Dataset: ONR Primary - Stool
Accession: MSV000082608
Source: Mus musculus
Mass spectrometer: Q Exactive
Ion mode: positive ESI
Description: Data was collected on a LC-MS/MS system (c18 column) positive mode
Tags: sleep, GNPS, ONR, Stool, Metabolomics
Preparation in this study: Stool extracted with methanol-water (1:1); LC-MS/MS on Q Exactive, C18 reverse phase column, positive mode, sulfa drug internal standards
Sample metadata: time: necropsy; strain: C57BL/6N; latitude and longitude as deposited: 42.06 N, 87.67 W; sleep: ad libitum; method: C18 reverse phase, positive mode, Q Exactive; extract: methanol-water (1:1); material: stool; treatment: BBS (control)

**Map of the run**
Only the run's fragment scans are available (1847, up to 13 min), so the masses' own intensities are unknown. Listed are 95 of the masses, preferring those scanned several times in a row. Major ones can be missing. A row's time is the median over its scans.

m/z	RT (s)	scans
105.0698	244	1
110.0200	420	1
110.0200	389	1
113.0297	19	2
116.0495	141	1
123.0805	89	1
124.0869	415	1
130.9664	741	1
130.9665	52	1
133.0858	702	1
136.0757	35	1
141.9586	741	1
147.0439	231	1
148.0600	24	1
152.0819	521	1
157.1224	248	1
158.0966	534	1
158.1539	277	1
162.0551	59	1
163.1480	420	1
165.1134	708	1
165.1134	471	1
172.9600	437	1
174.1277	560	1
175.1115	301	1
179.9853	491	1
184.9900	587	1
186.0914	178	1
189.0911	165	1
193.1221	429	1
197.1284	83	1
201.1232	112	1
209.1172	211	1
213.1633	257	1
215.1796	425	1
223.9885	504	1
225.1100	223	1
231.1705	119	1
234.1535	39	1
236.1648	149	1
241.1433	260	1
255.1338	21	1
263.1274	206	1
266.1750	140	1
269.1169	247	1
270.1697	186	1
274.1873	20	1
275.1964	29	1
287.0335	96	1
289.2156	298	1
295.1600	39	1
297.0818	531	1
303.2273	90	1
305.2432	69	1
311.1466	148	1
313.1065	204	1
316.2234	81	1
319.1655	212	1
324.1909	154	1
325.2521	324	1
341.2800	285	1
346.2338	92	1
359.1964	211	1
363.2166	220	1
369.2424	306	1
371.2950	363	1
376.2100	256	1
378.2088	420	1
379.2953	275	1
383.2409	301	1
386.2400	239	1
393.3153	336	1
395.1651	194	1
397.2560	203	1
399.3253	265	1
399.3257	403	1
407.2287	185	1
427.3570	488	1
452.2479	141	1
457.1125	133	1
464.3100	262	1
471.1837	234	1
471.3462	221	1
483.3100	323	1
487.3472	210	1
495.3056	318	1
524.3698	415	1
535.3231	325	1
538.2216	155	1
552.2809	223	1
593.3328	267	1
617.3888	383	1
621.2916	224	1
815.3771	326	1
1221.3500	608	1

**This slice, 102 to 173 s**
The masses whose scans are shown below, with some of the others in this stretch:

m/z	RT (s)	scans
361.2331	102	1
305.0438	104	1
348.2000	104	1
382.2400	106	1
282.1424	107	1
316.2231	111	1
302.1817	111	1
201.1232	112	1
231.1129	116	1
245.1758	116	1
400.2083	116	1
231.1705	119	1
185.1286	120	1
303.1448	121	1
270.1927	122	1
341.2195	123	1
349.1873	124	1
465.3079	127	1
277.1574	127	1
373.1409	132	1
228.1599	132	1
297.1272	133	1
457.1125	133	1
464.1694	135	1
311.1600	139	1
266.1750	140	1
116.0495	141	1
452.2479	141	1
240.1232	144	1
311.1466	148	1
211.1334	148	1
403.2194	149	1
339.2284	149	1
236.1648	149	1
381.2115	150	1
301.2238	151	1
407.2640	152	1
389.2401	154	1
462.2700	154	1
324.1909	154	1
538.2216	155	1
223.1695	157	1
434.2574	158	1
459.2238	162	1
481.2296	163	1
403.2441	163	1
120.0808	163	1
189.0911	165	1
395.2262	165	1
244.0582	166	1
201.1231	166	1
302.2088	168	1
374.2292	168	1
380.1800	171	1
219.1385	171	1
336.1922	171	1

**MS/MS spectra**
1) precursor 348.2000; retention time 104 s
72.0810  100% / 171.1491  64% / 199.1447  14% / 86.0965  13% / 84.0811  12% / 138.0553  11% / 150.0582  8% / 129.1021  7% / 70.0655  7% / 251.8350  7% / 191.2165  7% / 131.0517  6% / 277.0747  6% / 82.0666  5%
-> Small ions: 171.1491 C9H19N2O+, 138.0553 C7H8NO2+, 86.0965 C5H12N+, 84.0811 C5H10N+, 72.0810 C4H10N+.

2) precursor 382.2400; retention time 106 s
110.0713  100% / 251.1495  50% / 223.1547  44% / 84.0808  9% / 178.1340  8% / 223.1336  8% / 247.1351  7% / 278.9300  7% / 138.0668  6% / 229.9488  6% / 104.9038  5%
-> Small ions: 110.0713 C5H8N3+, 84.0808 C5H10N+. Possible markers: 110.0713 (histidine immonium).

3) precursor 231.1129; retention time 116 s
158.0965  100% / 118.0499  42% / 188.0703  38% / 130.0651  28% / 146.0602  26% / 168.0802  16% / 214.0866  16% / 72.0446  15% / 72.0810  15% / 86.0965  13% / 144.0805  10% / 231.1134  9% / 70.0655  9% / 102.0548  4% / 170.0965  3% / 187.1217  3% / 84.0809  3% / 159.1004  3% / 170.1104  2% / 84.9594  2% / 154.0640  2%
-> Neutral losses: NH3 to 214.0866. [M+H]+ of C13H14N2O2, probably Tetrahydroharman-3-carboxylic acid, CC1NC(C(=O)O)Cc2c1[nH]c1ccccc21. Likely class: Harmala alkaloids.
Ranked candidates for C13H14N2O2 [M+H]+: Tetrahydroharman-3-carboxylic acid, CC1NC(C(=O)O)Cc2c1[nH]c1ccccc21 (85%); something else (15%)

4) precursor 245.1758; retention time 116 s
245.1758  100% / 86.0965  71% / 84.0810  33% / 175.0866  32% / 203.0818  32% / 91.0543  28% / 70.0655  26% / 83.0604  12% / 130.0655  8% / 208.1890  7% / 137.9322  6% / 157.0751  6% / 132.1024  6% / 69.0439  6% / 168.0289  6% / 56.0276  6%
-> Tentative composition C14H21N4+. This scan alone may not settle the call.

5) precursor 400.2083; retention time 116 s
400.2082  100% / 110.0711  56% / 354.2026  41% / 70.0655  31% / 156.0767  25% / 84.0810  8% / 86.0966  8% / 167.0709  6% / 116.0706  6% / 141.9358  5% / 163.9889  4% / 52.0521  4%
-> Neutral losses: CH2O2 to 354.2026. Small ions: 156.0767 C6H10N3O2+, 110.0711 C5H8N3+, 86.0966 C5H12N+, 84.0810 C5H10N+, 70.0655 C4H8N+. Possible markers: 110.0711 (histidine immonium), 86.0966 (leucine or isoleucine immonium), 84.0810 (lysine or pipecolate immonium). Tentative formulas, best first: C18H30N3O7+ 0.65. Top candidate: [M+H]+ of C18H29N3O7.

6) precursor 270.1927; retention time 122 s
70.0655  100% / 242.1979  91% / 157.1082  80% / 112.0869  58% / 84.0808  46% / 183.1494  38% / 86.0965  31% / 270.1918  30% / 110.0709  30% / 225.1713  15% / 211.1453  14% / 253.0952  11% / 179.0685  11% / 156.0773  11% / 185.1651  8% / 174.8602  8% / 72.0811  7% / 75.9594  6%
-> Neutral losses: CO to 242.1979, CH3NO to 225.1713. [M+H]+ of C12H23N5O2; a weak lead is cyclo(L-Leu-Arg), CC(C)CC1NC(=O)C(CCCNC(=N)N)NC1=O or something close to it.
Ranked candidates for C12H23N5O2 [M+H]+: cyclo(L-Leu-Arg), CC(C)CC1NC(=O)C(CCCNC(=N)N)NC1=O (32%); CCC(C)C1NC(=O)C(CCCNC(=N)N)NC1=O (in silico) (5%); something else (63%)

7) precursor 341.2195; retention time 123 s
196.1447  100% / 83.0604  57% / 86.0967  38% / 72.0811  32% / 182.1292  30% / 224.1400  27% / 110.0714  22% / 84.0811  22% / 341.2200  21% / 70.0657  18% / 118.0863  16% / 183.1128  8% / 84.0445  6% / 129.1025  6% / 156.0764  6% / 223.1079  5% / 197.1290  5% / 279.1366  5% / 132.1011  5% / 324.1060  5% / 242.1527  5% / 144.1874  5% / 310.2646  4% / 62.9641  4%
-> Small ions: 110.0714 C5H8N3+, 86.0967 C5H12N+, 84.0811 C5H10N+, 83.0604 C4H7N2+, 72.0811 C4H10N+. Possible markers: 110.0714 (histidine immonium), 86.0967 (leucine or isoleucine immonium), 84.0811 (lysine or pipecolate immonium).

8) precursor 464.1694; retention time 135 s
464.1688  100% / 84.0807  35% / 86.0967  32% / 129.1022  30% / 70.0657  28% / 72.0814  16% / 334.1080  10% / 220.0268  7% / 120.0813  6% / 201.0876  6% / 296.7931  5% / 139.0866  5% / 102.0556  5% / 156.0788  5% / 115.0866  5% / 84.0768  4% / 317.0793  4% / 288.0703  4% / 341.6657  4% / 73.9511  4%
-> Small ions: 129.1022 C6H13N2O+, 86.0967 C5H12N+, 84.0807 C5H10N+, 72.0814 C4H10N+, 70.0657 C4H8N+. Possible markers: 86.0967 (leucine or isoleucine immonium), 84.0807 (lysine or pipecolate immonium), 70.0657 (proline immonium). Tentative formulas, best first: C18H30N3O9S+ 0.27.

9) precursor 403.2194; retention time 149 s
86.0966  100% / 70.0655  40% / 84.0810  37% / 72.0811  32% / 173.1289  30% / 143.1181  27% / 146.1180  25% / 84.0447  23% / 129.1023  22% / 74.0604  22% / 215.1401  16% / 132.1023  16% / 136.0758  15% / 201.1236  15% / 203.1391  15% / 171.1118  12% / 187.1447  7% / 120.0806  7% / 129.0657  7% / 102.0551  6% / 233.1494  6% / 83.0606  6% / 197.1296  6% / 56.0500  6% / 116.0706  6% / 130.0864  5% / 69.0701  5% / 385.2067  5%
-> Likely formula C17H30N4O7 ([M+H]+, ion C17H31N4O7+). This scan alone may not settle the call.

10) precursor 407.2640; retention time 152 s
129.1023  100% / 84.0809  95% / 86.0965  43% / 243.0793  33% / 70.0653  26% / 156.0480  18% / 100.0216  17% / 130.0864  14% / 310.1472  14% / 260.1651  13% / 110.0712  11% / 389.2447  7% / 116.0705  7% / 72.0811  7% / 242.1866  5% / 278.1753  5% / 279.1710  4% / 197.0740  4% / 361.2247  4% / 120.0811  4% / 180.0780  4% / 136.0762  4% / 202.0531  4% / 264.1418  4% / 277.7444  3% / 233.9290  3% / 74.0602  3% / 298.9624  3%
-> Likely formula C21H34N4O4 ([M+H]+, ion C21H35N4O4+).
Ranked candidates for C21H34N4O4 [M+H]+: Lys-Leu-Phe, CC(C)CC(NC(=O)C(N)CCCCN)C(=O)NC(Cc1ccccc1)C(=O)O (17%); Lys-Ile-Phe, CCC(C)C(NC(=O)C(N)CCCCN)C(=O)NC(Cc1ccccc1)C(=O)O (12%); Leu-Lys-Phe, CC(C)CC(N)C(=O)NC(CCCCN)C(=O)NC(Cc1ccccc1)C(=O)O (5%); something else (66%)

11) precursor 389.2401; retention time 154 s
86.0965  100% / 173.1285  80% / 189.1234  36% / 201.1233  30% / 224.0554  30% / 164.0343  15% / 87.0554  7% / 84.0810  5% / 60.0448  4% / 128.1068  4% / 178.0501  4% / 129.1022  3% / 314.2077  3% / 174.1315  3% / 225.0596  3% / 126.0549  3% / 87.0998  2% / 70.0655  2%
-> Likely formula C17H32N4O6 ([M+H]+, ion C17H33N4O6+). Likely class: Polypeptides.
Ranked candidates for C17H32N4O6 [M+H]+: CC(C)CC(NC(=O)C(N)CO)C(=O)NC(CC(C)C)C(=O)NCC(=O)O (in silico) (12%); CCC(C)C(NC(=O)C(N)CO)C(=O)NC(CC(C)C)C(=O)NCC(=O)O (in silico) (3%); something else (85%)

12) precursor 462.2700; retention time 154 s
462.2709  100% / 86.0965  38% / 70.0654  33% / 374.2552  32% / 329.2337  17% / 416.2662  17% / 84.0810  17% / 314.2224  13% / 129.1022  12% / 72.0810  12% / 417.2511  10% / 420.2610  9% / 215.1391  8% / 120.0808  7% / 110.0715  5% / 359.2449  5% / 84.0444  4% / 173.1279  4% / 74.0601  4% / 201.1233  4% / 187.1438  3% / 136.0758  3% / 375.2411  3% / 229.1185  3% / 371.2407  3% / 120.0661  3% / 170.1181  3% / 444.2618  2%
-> Neutral losses: C2H2O to 420.2610, CH2O2 to 416.2662. Tentative composition C23H36N5O5+. This scan alone may not settle the call.

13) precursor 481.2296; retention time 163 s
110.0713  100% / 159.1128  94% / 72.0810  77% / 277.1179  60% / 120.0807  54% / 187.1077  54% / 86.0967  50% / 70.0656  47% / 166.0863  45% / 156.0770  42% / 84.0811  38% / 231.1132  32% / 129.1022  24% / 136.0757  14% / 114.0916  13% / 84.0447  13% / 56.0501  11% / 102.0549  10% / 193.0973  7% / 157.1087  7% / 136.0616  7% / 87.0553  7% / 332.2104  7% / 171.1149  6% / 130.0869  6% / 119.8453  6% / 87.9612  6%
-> Likely formula C22H32N4O8 ([M+H]+, ion C22H33N4O8+). Likely class: Polypeptides.
Ranked candidates for C22H32N4O8 [M+H]+: CC(C)C(NC(=O)C(N)CO)C(=O)NC(CCC(=O)O)C(=O)NC(Cc1ccccc1)C(=O)O (in silico) (22%); something else (78%)

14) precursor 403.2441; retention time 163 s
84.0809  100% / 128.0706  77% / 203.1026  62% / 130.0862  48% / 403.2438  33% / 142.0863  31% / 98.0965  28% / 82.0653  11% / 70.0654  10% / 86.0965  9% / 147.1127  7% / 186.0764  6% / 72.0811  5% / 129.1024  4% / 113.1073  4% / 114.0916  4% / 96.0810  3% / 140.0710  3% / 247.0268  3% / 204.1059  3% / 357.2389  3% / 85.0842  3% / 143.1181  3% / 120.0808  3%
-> C19H35N2O7+ fits the precursor's mass; [M+H]+ of C19H34N2O7. Structure not assigned.

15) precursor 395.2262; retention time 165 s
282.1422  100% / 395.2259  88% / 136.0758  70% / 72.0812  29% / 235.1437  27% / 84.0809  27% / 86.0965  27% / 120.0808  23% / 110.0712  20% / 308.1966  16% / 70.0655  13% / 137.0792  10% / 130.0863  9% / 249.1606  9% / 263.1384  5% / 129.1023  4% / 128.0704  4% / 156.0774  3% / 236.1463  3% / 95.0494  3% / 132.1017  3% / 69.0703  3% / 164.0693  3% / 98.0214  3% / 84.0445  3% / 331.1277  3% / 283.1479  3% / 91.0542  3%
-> Likely formula C17H32N4O5 ([M+Na]+, ion C17H32N4NaO5+).

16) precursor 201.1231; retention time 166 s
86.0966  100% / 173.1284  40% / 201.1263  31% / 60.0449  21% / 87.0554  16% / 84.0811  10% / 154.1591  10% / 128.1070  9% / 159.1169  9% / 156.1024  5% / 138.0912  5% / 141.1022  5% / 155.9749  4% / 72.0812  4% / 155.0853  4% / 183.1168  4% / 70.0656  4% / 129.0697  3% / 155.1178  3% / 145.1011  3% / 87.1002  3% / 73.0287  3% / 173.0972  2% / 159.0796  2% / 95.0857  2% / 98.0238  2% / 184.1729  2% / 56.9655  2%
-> Likely formula C9H16N2O3 ([M+H]+, ion C9H17N2O3+). Likely class: Carboxylic acids and derivatives.
Ranked candidates for C9H16N2O3 [M+H]+: Cyclo-(Ile-Ser), CCC(C)C1NC(=O)C(CO)NC1=O (29%); CC(C)CC1N=C(O)C(CO)N=C1O (19%); something else (52%)

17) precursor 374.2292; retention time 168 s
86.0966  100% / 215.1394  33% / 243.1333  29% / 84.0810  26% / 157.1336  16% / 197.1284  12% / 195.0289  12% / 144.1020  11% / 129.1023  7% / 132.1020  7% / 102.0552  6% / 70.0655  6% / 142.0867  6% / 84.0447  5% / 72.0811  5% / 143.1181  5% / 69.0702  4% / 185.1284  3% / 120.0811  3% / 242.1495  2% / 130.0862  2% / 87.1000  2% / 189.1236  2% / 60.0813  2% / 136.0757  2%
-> Likely formula C17H31N3O6 ([M+H]+, ion C17H32N3O6+).

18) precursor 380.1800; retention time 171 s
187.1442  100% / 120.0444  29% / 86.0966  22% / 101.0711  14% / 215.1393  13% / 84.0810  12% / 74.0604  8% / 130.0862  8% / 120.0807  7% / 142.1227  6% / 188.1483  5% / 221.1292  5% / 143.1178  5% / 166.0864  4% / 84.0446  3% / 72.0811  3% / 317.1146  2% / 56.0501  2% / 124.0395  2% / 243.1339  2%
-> Likely formula C18H25N3O6 ([M+H]+, ion C18H26N3O6+). Likely class: Carboxylic acids and derivatives.

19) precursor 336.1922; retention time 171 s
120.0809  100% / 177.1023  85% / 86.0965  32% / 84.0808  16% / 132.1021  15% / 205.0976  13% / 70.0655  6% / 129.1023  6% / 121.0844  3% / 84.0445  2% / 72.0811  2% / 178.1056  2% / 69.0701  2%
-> Likely formula C17H25N3O4 ([M+H]+, ion C17H26N3O4+).
Ranked candidates for C17H25N3O4 [M+H]+: Gly-Phe-Leu, CC(C)CC(NC(=O)C(Cc1ccccc1)NC(=O)CN)C(=O)O (20%); Gly-Phe-Ile, CCC(C)C(NC(=O)C(Cc1ccccc1)NC(=O)CN)C(=O)O (6%); Phe-Gly-Leu, CC(C)CC(NC(=O)CNC(=O)C(N)Cc1ccccc1)C(=O)O (3%); something else (71%)

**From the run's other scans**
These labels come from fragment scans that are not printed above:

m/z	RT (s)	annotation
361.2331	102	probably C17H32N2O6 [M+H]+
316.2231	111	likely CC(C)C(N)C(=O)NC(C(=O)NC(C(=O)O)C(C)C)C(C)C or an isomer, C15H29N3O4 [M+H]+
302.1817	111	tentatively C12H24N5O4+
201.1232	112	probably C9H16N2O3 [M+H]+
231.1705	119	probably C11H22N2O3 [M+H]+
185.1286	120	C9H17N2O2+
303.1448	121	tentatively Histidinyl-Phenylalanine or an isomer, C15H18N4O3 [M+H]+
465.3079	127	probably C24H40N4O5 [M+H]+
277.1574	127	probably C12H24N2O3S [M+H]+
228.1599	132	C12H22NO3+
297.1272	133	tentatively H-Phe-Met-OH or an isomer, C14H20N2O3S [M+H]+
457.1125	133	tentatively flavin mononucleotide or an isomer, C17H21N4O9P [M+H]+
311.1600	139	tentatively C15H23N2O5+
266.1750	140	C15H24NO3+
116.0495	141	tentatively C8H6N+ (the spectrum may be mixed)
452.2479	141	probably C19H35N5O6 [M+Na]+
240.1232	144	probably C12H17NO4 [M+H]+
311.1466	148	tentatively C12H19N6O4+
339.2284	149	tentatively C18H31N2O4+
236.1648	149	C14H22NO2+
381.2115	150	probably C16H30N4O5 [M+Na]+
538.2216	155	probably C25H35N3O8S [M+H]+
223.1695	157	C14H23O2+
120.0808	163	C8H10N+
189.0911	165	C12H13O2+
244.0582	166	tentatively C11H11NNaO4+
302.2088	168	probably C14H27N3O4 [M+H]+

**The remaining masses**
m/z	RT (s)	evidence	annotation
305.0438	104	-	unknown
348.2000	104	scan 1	unknown
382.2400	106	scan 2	unknown
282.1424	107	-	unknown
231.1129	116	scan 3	likely Tetrahydroharman-3-carboxylic acid, C13H14N2O2 [M+H]+
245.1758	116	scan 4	tentatively C14H21N4+
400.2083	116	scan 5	unknown
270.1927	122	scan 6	tentatively cyclo(L-Leu-Arg) or an isomer, C12H23N5O2 [M+H]+
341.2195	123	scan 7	unknown
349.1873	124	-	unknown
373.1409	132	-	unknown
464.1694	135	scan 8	unknown
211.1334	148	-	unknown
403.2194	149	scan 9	probably C17H30N4O7 [M+H]+
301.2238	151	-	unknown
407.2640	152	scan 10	probably C21H34N4O4 [M+H]+
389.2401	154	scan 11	probably C17H32N4O6 [M+H]+
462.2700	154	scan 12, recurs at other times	tentatively C23H36N5O5+ (perhaps background, or a peak's tail)
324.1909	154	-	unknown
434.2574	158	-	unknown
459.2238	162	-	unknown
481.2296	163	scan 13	probably C22H32N4O8 [M+H]+
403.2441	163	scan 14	probably C19H34N2O7 [M+H]+
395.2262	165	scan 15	probably C17H32N4O5 [M+Na]+
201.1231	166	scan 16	probably C9H16N2O3 [M+H]+
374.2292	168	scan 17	probably C17H31N3O6 [M+H]+
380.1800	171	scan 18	probably C18H25N3O6 [M+H]+
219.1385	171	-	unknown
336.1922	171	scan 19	probably C17H25N3O4 [M+H]+